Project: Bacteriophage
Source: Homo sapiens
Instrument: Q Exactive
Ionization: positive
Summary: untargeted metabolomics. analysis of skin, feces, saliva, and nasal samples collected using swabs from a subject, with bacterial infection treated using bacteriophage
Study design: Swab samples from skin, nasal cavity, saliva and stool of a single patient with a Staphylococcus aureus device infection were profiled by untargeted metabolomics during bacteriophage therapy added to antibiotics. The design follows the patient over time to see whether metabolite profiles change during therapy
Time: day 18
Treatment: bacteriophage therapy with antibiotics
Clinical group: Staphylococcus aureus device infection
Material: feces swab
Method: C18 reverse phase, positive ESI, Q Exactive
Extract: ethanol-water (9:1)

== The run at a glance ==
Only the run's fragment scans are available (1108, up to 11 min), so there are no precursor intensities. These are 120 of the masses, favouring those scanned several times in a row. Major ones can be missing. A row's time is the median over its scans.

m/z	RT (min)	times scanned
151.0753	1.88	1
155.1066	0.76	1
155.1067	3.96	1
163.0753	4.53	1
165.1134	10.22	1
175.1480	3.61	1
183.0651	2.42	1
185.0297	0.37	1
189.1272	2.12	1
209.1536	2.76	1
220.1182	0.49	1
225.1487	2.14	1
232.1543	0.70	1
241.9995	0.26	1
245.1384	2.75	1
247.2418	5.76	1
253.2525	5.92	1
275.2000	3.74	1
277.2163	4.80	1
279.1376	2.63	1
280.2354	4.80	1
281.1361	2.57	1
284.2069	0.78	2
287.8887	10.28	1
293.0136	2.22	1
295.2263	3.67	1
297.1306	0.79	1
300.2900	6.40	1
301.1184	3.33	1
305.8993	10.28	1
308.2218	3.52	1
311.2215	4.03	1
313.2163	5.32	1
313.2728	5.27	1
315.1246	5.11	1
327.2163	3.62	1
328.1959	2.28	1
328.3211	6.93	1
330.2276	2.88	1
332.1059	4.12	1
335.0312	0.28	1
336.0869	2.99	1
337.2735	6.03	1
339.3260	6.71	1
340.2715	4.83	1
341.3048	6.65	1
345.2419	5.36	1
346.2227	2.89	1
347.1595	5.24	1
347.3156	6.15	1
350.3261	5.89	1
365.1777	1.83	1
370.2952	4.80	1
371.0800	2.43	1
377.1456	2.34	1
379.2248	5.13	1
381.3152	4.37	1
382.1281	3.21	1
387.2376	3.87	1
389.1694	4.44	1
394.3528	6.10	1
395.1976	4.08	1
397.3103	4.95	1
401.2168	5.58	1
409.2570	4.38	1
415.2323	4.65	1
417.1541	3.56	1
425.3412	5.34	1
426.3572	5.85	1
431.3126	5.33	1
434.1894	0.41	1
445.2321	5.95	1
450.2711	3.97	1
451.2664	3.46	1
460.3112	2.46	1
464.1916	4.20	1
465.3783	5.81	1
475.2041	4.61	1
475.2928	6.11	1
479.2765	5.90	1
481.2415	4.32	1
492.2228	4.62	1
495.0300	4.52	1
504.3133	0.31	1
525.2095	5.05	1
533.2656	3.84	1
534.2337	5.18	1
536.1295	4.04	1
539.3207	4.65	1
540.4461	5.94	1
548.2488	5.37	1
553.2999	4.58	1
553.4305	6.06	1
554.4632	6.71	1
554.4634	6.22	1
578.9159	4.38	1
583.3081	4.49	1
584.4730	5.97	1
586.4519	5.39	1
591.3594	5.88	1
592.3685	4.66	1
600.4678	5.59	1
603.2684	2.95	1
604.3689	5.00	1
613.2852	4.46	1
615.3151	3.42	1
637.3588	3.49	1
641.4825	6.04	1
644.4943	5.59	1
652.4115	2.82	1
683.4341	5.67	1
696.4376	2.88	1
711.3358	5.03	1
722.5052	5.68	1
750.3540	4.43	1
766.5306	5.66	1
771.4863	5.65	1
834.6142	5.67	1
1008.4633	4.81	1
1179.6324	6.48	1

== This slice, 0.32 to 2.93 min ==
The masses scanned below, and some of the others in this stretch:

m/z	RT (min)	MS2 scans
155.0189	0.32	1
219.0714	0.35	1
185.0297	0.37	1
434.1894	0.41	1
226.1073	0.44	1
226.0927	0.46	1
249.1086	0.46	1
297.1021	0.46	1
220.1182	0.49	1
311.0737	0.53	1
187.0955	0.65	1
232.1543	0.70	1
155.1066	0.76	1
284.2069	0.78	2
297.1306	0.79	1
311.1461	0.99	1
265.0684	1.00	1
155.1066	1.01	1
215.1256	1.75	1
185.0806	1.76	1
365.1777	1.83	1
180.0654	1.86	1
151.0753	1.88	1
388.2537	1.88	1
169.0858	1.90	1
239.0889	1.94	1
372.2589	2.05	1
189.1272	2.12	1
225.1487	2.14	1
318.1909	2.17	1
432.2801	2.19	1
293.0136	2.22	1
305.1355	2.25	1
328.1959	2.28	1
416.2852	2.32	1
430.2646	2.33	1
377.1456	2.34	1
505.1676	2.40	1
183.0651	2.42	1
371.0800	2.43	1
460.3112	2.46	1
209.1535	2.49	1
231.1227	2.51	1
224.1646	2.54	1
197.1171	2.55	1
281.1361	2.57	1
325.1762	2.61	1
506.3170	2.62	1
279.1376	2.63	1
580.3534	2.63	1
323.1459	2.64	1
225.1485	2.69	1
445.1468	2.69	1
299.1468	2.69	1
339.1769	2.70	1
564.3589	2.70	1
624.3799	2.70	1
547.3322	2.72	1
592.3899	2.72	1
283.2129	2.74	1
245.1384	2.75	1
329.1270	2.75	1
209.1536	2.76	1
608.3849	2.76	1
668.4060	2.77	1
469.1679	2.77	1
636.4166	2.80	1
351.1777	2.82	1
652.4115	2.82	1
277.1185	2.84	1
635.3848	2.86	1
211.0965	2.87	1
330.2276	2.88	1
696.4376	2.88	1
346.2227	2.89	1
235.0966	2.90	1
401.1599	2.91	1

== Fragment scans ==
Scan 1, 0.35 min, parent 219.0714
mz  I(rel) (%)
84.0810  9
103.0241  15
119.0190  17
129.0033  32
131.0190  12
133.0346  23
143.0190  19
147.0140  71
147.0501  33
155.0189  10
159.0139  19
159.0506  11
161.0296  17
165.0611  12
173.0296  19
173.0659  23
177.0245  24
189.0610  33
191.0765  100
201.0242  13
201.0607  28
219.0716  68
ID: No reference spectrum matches. No confident formula. Precursor loses H2O to 201.0607, CO to 191.0765, CH2O to 189.0610, C3H6 to 177.0245.

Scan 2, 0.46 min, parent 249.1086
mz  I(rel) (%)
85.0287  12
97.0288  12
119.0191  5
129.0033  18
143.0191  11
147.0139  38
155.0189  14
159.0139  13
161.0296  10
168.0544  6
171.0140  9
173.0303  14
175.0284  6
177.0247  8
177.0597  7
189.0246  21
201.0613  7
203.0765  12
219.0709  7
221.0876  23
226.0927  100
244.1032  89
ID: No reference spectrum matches. No confident formula. Low-mass fragments fit 97.0288 C5H5O2+, 85.0287 C4H5O2+.

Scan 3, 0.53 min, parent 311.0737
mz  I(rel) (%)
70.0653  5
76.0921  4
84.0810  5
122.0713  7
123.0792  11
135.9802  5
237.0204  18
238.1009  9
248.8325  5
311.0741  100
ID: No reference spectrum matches. No confident formula. Low-mass fragments fit 122.0713 C6H8N3+, 84.0810 C5H10N+, 70.0653 C4H8N+. Possible markers: 84.0810 (lysine or pipecolate immonium), 70.0653 (proline immonium).

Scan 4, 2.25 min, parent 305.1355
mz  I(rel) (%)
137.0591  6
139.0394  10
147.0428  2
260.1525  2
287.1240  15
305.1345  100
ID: Ion formula C15H22NaO5+; adduct and structure open. This scan alone may not settle the call.

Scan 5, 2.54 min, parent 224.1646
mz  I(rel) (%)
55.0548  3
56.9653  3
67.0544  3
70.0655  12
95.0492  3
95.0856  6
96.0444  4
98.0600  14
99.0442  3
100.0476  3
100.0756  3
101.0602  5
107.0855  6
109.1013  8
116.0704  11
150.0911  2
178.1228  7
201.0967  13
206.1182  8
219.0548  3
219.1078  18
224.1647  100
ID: Ion formula probably C13H22NO2+. (p = 0.55).
Annotated peaks: 224.1647: C13H22NO2+ precursor | 178.1228: C11H16NO+ (C2H6O lost) | 150.0911: C9H12NO+ (C4H10O lost) | 116.0704: C5H10NO2+ (C8H12 lost) | 109.1013: C8H13+ (C5H9NO2 lost) | 107.0855: C8H11+ (C5H11NO2 lost) | 101.0602: C5H9O2+ (C8H13N lost) | 100.0756: C5H10NO+ (C8H12O lost) | 99.0442: C5H7O2+ (C8H15N lost) | 98.0600: C5H8NO+ (C8H14O lost) | 96.0444: C5H6NO+ (C8H16O lost) | 95.0856: C7H11+ (C6H11NO2 lost) | 95.0492: C6H7O+ (C7H15NO lost) | 70.0655: C4H8N+ (C9H14O2 lost) | 67.0544: C5H7+ (C8H15NO2 lost) | 55.0548: C4H7+ (C9H15NO2 lost)

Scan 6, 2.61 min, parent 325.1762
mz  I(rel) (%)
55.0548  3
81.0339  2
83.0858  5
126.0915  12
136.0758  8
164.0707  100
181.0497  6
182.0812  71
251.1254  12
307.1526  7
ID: Ion formula probably C16H25N2O5+. The call may need more than this one scan. (p = 0.71).
Annotated peaks: 182.0812: C9H12NO3+ (C7H13NO2 lost) | 181.0497: C9H9O4+ (C7H16N2O lost) | 164.0707: C9H10NO2+ (C7H15NO3 lost) | 136.0758: C8H10NO+ (C8H15NO4 lost) | 126.0915: C7H12NO+ (C9H13NO4 lost) | 83.0858: C6H11+

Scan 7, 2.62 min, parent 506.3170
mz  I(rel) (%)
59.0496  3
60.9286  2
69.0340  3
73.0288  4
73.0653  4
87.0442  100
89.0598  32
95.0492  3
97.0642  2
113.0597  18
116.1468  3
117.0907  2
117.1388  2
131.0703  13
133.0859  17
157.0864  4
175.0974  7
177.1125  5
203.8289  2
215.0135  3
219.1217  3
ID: Ion formula probably C21H48NO12+. (p = 0.69). Class: Organooxygen compounds.
Annotated peaks: 177.1125: C8H17O4+ | 175.0974: C8H15O4+ | 133.0859: C6H13O3+ | 131.0703: C6H11O3+ | 113.0597: C6H9O2+ | 89.0598: C4H9O2+ | 87.0442: C4H7O2+
Chance of each structure for C21H44O12 [M+NH4]+: OCCOCCOCC(COCCOCCO)(COCCOCCO)COCCOCCO, p=10% | COC(O)COCCOCCOCCOCCOCCOCCOCCOCCOCCO, p=5% | not listed, p=85%

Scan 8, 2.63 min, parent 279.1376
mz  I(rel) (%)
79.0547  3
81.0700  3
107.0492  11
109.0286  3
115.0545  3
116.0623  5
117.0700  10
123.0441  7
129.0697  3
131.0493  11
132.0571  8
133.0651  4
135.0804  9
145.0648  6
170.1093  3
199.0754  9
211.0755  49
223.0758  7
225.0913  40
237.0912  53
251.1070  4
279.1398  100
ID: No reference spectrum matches. Tentative formulas, best first: C19H19O2+ 0.89. If C19H19O2+: assigned product ions: 251.1070 C17H15O2+, 237.0912 C16H13O2+, 225.0913 C15H13O2+, 223.0758 C15H11O2+, 211.0755 C14H11O2+, 199.0754 C13H11O2+, 145.0648 C10H9O+, 135.0804 C9H11O+, 133.0651 C9H9O+, 131.0493 C9H7O+, 129.0697 C10H9+, 123.0441 C7H7O2+, 117.0700 C9H9+, 115.0545 C9H7+, 109.0286 C6H5O2+, 107.0492 C7H7O+, 81.0700 C6H9+, 79.0547 C6H7+. Precursor loses C3H6 to 237.0912, C4H8 to 223.0758, C5H8 to 211.0755.

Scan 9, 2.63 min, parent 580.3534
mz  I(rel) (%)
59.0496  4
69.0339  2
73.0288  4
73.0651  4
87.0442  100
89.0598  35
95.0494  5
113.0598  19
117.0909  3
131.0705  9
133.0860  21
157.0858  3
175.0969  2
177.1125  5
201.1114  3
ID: Ion formula probably C24H54NO14+. (p = 0.66). Class: Organooxygen compounds.
Annotated peaks: 177.1125: C8H17O4+ | 133.0860: C6H13O3+ | 131.0705: C6H11O3+ | 113.0598: C6H9O2+ | 95.0494: C6H7O+ | 89.0598: C4H9O2+ | 87.0442: C4H7O2+
Chance of each structure for C24H50O14 [M+NH4]+: OCCOCCOCCOCCOCCOCCOCCOCCOCCOCCOCCOCCOO, p=20% | OCCOCCOCCOCCOCCOCCOOCCOCCOCCOCCOCCOCCO, p=4% | not listed, p=76%

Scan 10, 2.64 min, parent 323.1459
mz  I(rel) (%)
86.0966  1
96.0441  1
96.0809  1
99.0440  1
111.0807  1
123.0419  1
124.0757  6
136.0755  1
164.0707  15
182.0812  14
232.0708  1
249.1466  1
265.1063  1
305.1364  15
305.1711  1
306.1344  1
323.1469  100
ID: Ion formula C15H24NaO6+; adduct and structure open. This scan alone may not settle the call.

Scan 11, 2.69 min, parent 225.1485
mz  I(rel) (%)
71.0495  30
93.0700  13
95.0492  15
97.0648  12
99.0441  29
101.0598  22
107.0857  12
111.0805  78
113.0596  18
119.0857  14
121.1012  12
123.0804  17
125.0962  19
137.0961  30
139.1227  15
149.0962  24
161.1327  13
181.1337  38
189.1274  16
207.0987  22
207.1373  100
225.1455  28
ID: Ion C13H21O3+, likely [M+H]+ of C13H20O3; structure open. (p = 0.87).
Annotated peaks: 207.1373: C13H19O2+ (H2O lost) | 189.1274: C13H17O+ (2 H2O lost) | 161.1327: C12H17+ (CH2O2 + H2O lost) | 149.0962: C10H13O+ (C3H8O2 lost) | 137.0961: C9H13O+ (C4H8O2 lost) | 125.0962: C8H13O+ (C5H8O2 lost) | 123.0804: C8H11O+ (C5H10O2 lost) | 121.1012: C9H13+ (C4H8O3 lost) | 119.0857: C9H11+ (C4H10O3 lost) | 113.0596: C6H9O2+ (C7H12O lost) | 111.0805: C7H11O+ (C6H10O2 lost) | 107.0857: C8H11+ (C5H10O3 lost) | 101.0598: C5H9O2+ (C8H12O lost) | 99.0441: C5H7O2+ (C8H14O lost) | 97.0648: C6H9O+ (C7H12O2 lost) | 95.0492: C6H7O+ (C7H14O2 lost) | 93.0700: C7H9+ (C6H12O3 lost) | 71.0495: C4H7O+ (C9H14O2 lost)

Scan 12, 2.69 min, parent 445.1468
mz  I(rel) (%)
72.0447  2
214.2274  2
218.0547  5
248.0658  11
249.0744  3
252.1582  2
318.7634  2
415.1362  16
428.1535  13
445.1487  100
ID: Ion C21H26NaO9+, likely [M+Na]+ of C21H26O9; structure open. (p = 0.94).
Annotated peaks: 445.1487: C21H26NaO9+ precursor | 415.1362: C20H24NaO8+ (CH2O lost) | 249.0744: C11H14NaO5+ (C10H12O4 lost) | 248.0658: C11H13NaO5+• | 218.0547: C10H11NaO4+•
Chance of each structure for C21H26O9 [M+Na]+: COc1cc(C(O)C(CO)Oc2c(OC)cc(C(=O)CCO)cc2OC)ccc1O, p=27% | not listed, p=73%

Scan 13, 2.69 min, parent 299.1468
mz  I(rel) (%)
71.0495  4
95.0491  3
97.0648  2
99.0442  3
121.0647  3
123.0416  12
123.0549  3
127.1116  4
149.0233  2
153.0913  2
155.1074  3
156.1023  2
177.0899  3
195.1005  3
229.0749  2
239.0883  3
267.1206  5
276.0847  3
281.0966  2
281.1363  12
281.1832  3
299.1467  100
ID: Ion formula probably C13H24NaO6+. This scan alone may not settle the call. (p = 0.81).
Annotated peaks: 299.1467: C13H24NaO6+ precursor | 281.1363: C13H22NaO5+ (H2O lost) | 267.1206: C12H20NaO5+ (CH4O lost) | 239.0883: C10H16NaO5+ (C3H8O lost) | 155.1074: C9H15O2+ (C4H9NaO4 lost) | 153.0913: C9H13O2+ | 127.1116: C8H15O+ (C5H9NaO5 lost) | 123.0416: C5H8NaO2+ (C8H16O4 lost) | 121.0647: C8H9O+ | 99.0442: C5H7O2+ | 97.0648: C6H9O+ | 95.0491: C6H7O+ | 71.0495: C4H7O+

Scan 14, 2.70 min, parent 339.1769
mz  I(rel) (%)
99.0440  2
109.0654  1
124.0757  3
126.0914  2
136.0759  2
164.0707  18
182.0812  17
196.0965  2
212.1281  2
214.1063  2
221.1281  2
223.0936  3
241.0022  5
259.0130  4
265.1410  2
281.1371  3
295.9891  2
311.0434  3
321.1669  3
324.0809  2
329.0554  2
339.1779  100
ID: Ion formula probably C16H28NaO6+. This scan alone may not settle the call.

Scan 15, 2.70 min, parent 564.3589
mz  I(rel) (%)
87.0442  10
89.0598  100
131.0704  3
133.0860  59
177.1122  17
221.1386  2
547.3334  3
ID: Putatively dodecaethylene glycol (C24H50O13, [M+NH4]+): OCCOCCOCCOCCOCCOCCOCCOCCOCCOCCOCCOCCO. Belongs to Organic oxygen compounds / Organooxygen compounds.
Annotated peaks: 547.3334: C24H51O13+ (NH3 lost) | 221.1386: C10H21O5+ from *CCOCCOCCOCCOCCO | 177.1122: C8H17O4+ from *CCOCCOCCOCCO | 133.0860: C6H13O3+ from *CCOCCOCCO | 131.0704: C6H11O3+ | 89.0598: C4H9O2+ from *CCOCCO | 87.0442: C4H7O2+

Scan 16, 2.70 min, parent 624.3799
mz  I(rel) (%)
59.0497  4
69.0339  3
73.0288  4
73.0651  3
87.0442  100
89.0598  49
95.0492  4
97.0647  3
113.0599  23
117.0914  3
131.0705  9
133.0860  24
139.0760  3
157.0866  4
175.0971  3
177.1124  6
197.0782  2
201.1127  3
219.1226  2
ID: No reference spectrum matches. No confident formula. Low-mass fragments fit 133.0860 C6H13O3+, 131.0705 C6H11O3+, 113.0599 C6H9O2+, 89.0598 C4H9O2+, 87.0442 C4H7O2+. Possible markers: 133.0860 (polyethylene glycol unit), 89.0598 (polyethylene glycol unit).

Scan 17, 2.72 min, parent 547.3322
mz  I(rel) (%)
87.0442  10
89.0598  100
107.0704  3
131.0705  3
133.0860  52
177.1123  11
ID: Appears at about the same time as scan 15, and together they fit one molecule, C24H50O13, as [M+NH4]+ there and [M+H]+ here. [M+H]+ of C24H50O13; best candidate, uncertain: dodecaethylene glycol, OCCOCCOCCOCCOCCOCCOCCOCCOCCOCCOCCOCCO. (p = 0.60). Class: Organooxygen compounds.
Annotated peaks: 177.1123: C8H17O4+ | 133.0860: C6H13O3+ | 89.0598: C4H9O2+ | 87.0442: C4H7O2+
Chance of each structure for C24H50O13 [M+H]+: dodecaethylene glycol, OCCOCCOCCOCCOCCOCCOCCOCCOCCOCCOCCOCCO, p=60% | not listed, p=40%

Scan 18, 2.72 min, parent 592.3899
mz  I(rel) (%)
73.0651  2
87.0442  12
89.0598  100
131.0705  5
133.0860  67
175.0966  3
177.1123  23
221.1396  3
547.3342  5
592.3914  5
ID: Ion C26H58NO13+, likely [M+NH4]+ of C26H54O13; structure open. (p = 0.77). Class: Organooxygen compounds.
Annotated peaks: 592.3914: C26H58NO13+ precursor | 547.3342: C24H51O13+ (C2H7N lost) | 177.1123: C8H17O4+ | 133.0860: C6H13O3+ | 131.0705: C6H11O3+ | 89.0598: C4H9O2+ | 87.0442: C4H7O2+
Chance of each structure for C26H54O13 [M+NH4]+: CCOCCOCCOCCOCCOCCOCCOCCOCCOCCOCCOCCOCCO, p=43% | OCCOCCOCCOCCOCCOCCCCOCCOCCOCCOCCOCCOCCO, p=5% | not listed, p=52%

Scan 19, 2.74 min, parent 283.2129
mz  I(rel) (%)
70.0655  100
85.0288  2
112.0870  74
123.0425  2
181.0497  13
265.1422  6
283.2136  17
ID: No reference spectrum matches. Tentative formulas, best first: C14H27N4O2+ 0.72. The first would be C14H26N4O2 as [M+H]+. If C14H27N4O2+: assigned product ions: 112.0870 C5H10N3+, 70.0655 C4H8N+.

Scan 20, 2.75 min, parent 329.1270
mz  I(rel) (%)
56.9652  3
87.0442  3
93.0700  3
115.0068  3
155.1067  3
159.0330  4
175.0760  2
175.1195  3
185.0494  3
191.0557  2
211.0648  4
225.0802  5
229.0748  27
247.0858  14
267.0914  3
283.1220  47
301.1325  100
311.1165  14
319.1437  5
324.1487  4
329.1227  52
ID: Likely metal adduct ion. (p = 0.79)

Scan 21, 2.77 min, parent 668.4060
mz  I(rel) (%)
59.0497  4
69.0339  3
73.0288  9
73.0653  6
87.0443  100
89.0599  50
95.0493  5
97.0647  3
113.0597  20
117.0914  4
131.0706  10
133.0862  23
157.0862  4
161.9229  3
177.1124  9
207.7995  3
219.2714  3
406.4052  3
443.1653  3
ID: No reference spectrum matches. No confident formula. Low-mass fragments fit 133.0862 C6H13O3+, 131.0706 C6H11O3+, 113.0597 C6H9O2+, 89.0599 C4H9O2+, 87.0443 C4H7O2+, 73.0653 C4H9O+, 73.0288 C3H5O2+. Possible markers: 133.0862 (polyethylene glycol unit), 89.0599 (polyethylene glycol unit).

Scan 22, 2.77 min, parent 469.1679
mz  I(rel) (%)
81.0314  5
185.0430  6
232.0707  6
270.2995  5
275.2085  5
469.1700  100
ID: Ion formula probably C20H30NaO11+. (p = 0.81).
Annotated peaks: 469.1700: C20H30NaO11+ precursor | 232.0707: C11H13NaO4+• | 185.0430: C6H10NaO5+ | 81.0314: C3H6NaO+
Chance of each structure for C20H30O11 [M+Na]+: crosatoside B, CC1OC(OC2C(OCCc3ccc(O)cc3)OC(CO)C(O)C2O)C(O)C(O)C1O, p=23% | COc1ccc(CCOC2OC(COC3OC(CO)C(O)C3O)C(O)C(O)C2O)cc1, p=7% | OCC1OC(OCC2OC(OCCc3ccccc3)C(O)C(O)C2O)C(O)C(O)C1O, p=4% | COc1ccc(COC2OC(COC3OC(C)C(O)C(O)C3O)C(O)C(O)C2O)cc1, p=3% | not listed, p=63%

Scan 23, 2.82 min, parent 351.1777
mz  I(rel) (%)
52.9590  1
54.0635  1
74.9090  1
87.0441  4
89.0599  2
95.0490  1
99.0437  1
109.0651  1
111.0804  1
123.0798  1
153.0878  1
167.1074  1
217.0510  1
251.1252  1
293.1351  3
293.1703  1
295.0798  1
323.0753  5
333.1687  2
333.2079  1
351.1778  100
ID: Ion formula probably C17H28NaO6+. (p = 0.71).
Annotated peaks: 351.1778: C17H28NaO6+ precursor | 293.1351: C14H22NaO5+ (C3H6O lost) | 251.1252: C12H20NaO4+ (C5H8O2 lost) | 167.1074: C10H15O2+ (C7H13NaO4 lost) | 153.0878: C7H14NaO2+ (C10H14O4 lost) | 123.0798: C8H11O+ | 111.0804: C7H11O+ | 109.0651: C7H9O+ | 99.0437: C5H7O2+ | 95.0490: C6H7O+ | 89.0599: C4H9O2+ | 87.0441: C4H7O2+

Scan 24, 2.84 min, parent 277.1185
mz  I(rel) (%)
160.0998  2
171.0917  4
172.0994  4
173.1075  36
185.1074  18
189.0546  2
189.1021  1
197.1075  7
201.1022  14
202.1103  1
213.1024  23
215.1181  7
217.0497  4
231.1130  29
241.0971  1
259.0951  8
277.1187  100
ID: Ion C14H17N2O4+, likely [M+H]+ of C14H16N2O4; structure open. (p = 0.87).
Annotated peaks: 277.1187: C14H17N2O4+ precursor | 231.1130: C13H15N2O2+ (CH2O2 lost) | 217.0497: C12H9O4+ (C2H8N2 lost) | 215.1181: C13H15N2O+ (CH2O3 lost) | 213.1024: C13H13N2O+ (CH2O2 + H2O lost) | 201.1022: C12H13N2O+ (C2H4O3 lost) | 197.1075: C13H13N2+ (CH4O4 lost) | 189.0546: C11H9O3+ (C3H8N2O lost) | 185.1074: C12H13N2+ (C2H4O4 lost) | 173.1075: C11H13N2+ (C3H4O4 lost) | 172.0994: C11H12N2+• | 171.0917: C11H11N2+ (C3H6O4 lost)

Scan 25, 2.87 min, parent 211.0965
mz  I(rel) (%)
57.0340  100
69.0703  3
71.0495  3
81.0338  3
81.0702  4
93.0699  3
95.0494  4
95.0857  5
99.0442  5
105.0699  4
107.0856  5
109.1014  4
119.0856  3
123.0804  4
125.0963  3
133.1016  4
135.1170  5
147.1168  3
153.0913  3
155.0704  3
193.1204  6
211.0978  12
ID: Ion formula C11H15O4+; adduct and structure open. (p = 1.00).
Annotated peaks: 211.0978: C11H15O4+ precursor | 133.1016: C10H13+ (CH2O4 lost) | 109.1014: C8H13+ (C3H2O4 lost) | 107.0856: C8H11+ (C3H4O4 lost) | 105.0699: C8H9+ (C3H6O4 lost) | 99.0442: C5H7O2+ (C6H8O2 lost) | 95.0857: C7H11+ (C4H4O4 lost) | 95.0494: C6H7O+ (C5H8O3 lost) | 57.0340: C3H5O+ (C8H10O3 lost)

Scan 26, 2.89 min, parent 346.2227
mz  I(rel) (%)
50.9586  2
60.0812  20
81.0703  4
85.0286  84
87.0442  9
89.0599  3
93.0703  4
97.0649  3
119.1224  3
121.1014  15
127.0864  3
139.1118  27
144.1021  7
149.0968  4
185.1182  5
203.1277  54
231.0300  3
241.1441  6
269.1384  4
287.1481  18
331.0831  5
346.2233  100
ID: Level 3: CAR 10:1;O2 | C17H31NO6 | [M+H]+.
Annotated peaks: 346.2233: C17H32NO6+ precursor | 287.1481: C14H23O6+ (C3H9N lost) | 269.1384: C14H21O5+ | 241.1441: C13H21O4+ (C4H11NO2 lost) | 203.1277: C10H19O4+ (C7H13NO2 lost) | 185.1182: C10H17O3+ (C7H15NO3 lost) | 149.0968: C10H13O+ | 144.1021: C7H14NO2+ | 139.1118: C9H15O+ | 121.1014: C9H13+ | 93.0703: C7H9+ | 87.0442: C4H7O2+ | 85.0286: C4H5O2+ | 81.0703: C6H9+ | 60.0812: C3H10N+

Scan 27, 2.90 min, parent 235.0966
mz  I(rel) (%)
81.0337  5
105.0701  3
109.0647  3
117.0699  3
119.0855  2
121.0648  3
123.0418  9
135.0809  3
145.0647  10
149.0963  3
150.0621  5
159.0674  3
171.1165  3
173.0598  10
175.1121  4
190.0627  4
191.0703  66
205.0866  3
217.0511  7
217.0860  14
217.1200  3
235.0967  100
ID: Ion formula C13H15O4+; adduct and structure open. (p = 0.99).
Annotated peaks: 235.0967: C13H15O4+ precursor | 217.0860: C13H13O3+ (H2O lost) | 205.0866: C12H13O3+ (CH2O lost) | 191.0703: C11H11O3+ (C2H4O lost) | 173.0598: C11H9O2+ (C2H6O2 lost) | 149.0963: C10H13O+ (C3H2O3 lost) | 145.0647: C10H9O+ (C3H6O3 lost) | 135.0809: C9H11O+ (C4H4O3 lost) | 109.0647: C7H9O+ (C6H6O3 lost) | 105.0701: C8H9+ (C5H6O4 lost) | 81.0337: C5H5O+ (C8H10O3 lost)

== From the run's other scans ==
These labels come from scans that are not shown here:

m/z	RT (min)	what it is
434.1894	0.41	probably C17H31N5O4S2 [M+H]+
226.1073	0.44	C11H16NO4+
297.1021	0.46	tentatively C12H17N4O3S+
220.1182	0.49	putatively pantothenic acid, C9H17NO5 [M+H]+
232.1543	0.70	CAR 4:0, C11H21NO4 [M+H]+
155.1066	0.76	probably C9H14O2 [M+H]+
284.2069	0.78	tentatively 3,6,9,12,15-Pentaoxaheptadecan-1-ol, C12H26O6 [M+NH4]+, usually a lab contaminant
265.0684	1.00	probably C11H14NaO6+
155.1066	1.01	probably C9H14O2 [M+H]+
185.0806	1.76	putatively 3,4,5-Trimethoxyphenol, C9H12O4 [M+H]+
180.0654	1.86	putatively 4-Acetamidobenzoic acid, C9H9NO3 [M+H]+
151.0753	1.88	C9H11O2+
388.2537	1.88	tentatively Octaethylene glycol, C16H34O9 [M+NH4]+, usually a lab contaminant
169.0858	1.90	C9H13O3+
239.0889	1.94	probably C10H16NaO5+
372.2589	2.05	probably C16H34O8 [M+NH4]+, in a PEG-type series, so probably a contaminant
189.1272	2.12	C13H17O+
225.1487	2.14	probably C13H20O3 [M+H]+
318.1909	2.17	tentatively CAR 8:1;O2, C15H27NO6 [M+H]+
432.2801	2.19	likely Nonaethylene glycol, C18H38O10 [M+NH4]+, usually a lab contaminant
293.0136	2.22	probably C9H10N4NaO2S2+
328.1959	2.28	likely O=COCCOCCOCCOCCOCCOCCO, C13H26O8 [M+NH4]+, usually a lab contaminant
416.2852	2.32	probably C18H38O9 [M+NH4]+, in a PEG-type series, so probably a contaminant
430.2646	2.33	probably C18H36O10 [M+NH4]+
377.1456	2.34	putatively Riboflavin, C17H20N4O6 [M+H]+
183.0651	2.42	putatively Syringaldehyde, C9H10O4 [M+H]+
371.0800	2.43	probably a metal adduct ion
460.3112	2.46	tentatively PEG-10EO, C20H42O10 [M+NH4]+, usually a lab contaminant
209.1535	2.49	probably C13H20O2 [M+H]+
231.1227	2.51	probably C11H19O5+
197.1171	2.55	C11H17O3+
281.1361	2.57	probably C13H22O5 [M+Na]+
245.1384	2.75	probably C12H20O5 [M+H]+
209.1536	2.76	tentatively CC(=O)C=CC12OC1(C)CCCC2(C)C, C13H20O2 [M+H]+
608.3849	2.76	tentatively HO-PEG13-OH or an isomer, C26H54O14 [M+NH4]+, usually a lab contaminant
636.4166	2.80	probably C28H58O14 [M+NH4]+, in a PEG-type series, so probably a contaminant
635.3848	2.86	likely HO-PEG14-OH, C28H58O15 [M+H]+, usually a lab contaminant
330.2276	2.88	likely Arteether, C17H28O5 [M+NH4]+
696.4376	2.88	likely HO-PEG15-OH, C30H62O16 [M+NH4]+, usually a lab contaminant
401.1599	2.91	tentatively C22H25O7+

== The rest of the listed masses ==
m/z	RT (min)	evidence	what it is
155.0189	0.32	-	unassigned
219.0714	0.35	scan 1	unassigned
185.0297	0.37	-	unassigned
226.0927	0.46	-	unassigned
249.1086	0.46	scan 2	unassigned
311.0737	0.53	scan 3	unassigned
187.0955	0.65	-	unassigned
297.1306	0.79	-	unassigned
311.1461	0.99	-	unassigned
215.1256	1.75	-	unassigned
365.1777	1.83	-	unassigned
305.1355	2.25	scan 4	probably C15H22NaO5+
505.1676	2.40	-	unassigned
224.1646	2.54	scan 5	tentatively C13H22NO2+
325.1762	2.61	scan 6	tentatively C16H25N2O5+
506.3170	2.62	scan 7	tentatively C21H48NO12+
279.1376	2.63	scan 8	unassigned
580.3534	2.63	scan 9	tentatively C24H54NO14+, in a PEG-type series, so probably a contaminant
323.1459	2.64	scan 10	probably C15H24NaO6+
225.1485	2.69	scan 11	probably C13H20O3 [M+H]+
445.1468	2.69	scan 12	probably C21H26O9 [M+Na]+
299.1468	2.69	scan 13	tentatively C13H24NaO6+
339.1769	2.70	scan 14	tentatively C16H28NaO6+
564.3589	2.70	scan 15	putatively dodecaethylene glycol, C24H50O13 [M+NH4]+, usually a lab contaminant
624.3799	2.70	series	likely an ethoxylated polymer, one of a series with steps of C2H4O
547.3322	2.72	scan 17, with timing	probably [M+H]+ of the molecule that gives 564.3589 (putatively dodecaethylene glycol), usually a lab contaminant
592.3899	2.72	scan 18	probably C26H54O13 [M+NH4]+, in a PEG-type series, so probably a contaminant
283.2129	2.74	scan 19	unassigned
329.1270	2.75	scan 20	probably a metal adduct ion
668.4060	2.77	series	likely an ethoxylated polymer, one of a series with steps of C2H4O
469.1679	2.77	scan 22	tentatively C20H30NaO11+
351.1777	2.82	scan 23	tentatively C17H28NaO6+
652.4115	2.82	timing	probably [M+NH4]+ of the molecule that gives 635.3848 (likely HO-PEG14-OH), usually a lab contaminant
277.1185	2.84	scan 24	probably C14H16N2O4 [M+H]+
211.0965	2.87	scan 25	C11H15O4+
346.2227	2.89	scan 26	CAR 10:1;O2, C17H31NO6 [M+H]+
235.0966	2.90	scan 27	C13H15O4+

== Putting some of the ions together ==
- At 2.70 min, 2 masses probably come from one molecule, putatively dodecaethylene glycol (C24H50O13), usually a lab contaminant: 564.3589 [M+NH4]+ and 547.3322 [M+H]+.
- At 2.86 min, 2 masses probably come from one molecule, likely HO-PEG14-OH (C28H58O15), usually a lab contaminant: 635.3848 [M+H]+ and 652.4115 [M+NH4]+.